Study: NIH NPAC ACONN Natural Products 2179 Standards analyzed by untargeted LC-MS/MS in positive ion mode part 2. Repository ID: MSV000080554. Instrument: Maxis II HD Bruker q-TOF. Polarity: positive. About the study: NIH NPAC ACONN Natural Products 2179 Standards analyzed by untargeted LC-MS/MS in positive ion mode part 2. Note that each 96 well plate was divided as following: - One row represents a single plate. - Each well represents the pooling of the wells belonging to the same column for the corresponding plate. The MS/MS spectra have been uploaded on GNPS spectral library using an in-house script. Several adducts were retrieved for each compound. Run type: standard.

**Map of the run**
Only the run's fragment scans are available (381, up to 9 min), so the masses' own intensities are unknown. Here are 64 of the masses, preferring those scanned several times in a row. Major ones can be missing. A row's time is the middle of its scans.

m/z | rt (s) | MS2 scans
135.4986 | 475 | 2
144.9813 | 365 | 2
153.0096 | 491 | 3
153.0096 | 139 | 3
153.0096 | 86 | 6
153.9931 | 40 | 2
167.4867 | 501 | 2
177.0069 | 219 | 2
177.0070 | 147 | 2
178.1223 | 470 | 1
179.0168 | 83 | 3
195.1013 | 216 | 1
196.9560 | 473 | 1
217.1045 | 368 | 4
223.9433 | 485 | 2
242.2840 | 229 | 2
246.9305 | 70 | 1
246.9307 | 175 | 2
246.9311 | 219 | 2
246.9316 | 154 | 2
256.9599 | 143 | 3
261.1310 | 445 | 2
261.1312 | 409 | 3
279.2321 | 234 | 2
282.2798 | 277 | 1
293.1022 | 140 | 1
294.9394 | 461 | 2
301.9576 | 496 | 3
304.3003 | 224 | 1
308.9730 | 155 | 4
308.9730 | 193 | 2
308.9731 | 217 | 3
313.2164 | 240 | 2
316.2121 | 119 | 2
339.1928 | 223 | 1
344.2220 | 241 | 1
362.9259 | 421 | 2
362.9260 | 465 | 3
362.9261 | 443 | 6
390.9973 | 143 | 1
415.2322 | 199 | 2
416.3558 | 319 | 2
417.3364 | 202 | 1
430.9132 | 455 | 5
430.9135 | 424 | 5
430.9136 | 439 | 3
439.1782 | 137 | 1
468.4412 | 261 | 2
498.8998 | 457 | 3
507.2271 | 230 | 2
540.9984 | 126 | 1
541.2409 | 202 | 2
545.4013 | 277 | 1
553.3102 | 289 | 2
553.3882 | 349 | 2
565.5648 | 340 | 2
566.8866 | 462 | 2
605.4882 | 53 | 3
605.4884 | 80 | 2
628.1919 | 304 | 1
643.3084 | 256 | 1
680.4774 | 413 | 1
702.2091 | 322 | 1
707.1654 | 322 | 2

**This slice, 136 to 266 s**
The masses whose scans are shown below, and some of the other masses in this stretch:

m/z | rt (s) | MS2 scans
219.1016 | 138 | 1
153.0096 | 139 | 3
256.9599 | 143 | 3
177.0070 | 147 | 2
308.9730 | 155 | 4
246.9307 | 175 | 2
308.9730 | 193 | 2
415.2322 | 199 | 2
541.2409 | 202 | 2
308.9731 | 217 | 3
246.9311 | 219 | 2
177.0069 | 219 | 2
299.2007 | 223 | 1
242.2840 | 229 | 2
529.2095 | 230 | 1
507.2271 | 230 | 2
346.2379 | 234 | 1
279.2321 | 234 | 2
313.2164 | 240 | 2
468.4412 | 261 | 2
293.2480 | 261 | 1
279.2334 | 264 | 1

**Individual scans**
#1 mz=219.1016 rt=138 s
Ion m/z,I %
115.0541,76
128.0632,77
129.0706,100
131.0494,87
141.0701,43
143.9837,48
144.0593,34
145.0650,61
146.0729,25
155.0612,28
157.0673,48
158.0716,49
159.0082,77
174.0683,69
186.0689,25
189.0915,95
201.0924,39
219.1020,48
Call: Ion formula C13H15O3+; adduct and structure open. (p = 0.99).
Ranked candidates for C13H16O4 [M+H-H2O]+:
- COc1cc(C2OCC3COCC32)ccc1O (45%)
- COc1cc(C23COCC2COC3)ccc1O (7%)
- COc1c(O)cccc1C1OCC2COCC21 (6%)
- not listed (42%)

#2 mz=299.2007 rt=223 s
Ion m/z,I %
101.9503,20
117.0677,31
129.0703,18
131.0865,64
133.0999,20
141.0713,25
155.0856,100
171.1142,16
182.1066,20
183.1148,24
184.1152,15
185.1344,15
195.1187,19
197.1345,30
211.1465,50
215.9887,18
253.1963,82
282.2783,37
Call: Ion formula C20H27O2+; adduct and structure open. (p = 0.98).
Ranked candidates for C20H28O3 [M+H-H2O]+:
- CC(C)c1ccc2c(c1)C(O)CC1C(C)(C(=O)O)CCCC21C (15%)
- not listed (85%)

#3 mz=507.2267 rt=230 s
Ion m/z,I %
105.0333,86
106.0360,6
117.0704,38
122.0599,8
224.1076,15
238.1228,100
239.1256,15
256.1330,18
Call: Asperphenamate, O=C(NC(COC(=O)C(Cc1ccccc1)NC(=O)c1ccccc1)Cc1ccccc1)c1ccccc1; C32H30N2O4, [M+H]+. No standard was run. (p = 0.99).
Ranked candidates for C32H30N2O4 [M+H]+:
- Asperphenamate, O=C(NC(COC(=O)C(Cc1ccccc1)NC(=O)c1ccccc1)Cc1ccccc1)c1ccccc1 (99%)
- not listed (1%)

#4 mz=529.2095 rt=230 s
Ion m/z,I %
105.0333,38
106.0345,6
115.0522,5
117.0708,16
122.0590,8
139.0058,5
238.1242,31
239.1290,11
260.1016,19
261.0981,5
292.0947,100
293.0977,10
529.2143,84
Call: Elutes with scan 3, and the two masses fit one molecule, C32H30N2O4, as [M+H]+ there and [M+Na]+ here. Asperphenamate, O=C(NC(COC(=O)C(Cc1ccccc1)NC(=O)c1ccccc1)Cc1ccccc1)c1ccccc1; C32H30N2O4, [M+Na]+. No standard was run. (p = 0.94). Class: Carboxylic acids and derivatives.
Ranked candidates for C32H30N2O4 [M+Na]+:
- Asperphenamate, O=C(NC(COC(=O)C(Cc1ccccc1)NC(=O)c1ccccc1)Cc1ccccc1)c1ccccc1 (94%)
- not listed (6%)

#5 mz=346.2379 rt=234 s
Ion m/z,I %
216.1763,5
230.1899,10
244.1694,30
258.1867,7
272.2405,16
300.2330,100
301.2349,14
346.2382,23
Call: C21H32NO3+; most likely C21H31NO3 as [M+H]+. No structure assigned. (p = 0.90)

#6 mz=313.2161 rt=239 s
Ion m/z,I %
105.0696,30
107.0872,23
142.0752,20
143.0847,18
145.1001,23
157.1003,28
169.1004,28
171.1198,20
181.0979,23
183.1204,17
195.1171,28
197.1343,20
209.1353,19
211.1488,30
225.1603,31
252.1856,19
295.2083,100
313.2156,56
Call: Ion formula C21H29O2+; adduct and structure open. (p = 0.99).
Ranked candidates:
- CC(=O)C1(O)CCC2C3C(O)CC4=CC(O)CCC4(C)C3CCC21C as [M+H-2H2O]+ (21%)
- CC(=O)C1(O)CCC2C3=CC=C4CC(O)CCC4(C)C3CCC21C as [M+H-H2O]+ (9%)
- CC(=O)C1(O)CCC2C3CC(O)C45CC4CCC5(C)C3C(O)CC21C as [M+H-2H2O]+ (4%)
- CC(=O)C1CCC2(O)C3CC=C4CC(O)CCC4(C)C3CC(O)C12C as [M+H-2H2O]+ (3%)
- not listed (63%)

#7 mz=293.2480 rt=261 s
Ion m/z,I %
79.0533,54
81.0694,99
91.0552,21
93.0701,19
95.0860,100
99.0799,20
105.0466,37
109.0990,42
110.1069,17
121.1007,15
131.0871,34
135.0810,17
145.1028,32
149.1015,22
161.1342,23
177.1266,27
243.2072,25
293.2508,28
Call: Ion formula C19H33O2+; adduct and structure open. (p = 0.96)

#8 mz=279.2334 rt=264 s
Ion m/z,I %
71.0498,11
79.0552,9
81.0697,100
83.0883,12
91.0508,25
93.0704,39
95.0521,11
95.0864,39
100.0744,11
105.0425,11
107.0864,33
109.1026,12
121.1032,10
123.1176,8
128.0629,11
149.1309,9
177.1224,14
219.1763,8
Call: Ion formula C18H31O2+; adduct and structure open. (p = 1.00)

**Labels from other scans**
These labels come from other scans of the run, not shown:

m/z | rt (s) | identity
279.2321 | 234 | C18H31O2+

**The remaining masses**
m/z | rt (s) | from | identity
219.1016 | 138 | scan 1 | C13H15O3+
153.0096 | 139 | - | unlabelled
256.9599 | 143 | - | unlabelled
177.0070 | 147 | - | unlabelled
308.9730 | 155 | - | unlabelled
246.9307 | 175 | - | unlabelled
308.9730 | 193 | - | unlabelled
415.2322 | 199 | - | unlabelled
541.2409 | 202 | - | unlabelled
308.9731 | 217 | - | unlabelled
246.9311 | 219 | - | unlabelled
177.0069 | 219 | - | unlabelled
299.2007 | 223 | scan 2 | C20H27O2+
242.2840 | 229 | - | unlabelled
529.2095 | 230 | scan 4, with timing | probably [M+Na]+ of the molecule that gives 507.2271 (Asperphenamate)
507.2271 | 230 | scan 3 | Asperphenamate, C32H30N2O4 [M+H]+
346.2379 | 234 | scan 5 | probably C21H31NO3 [M+H]+
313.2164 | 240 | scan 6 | C21H29O2+
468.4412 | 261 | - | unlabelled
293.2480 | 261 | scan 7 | C19H33O2+
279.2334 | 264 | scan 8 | C18H31O2+

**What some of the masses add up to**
- At 230 s, 2 masses probably come from one molecule, Asperphenamate (C32H30N2O4): 507.2271 [M+H]+ and 529.2095 [M+Na]+.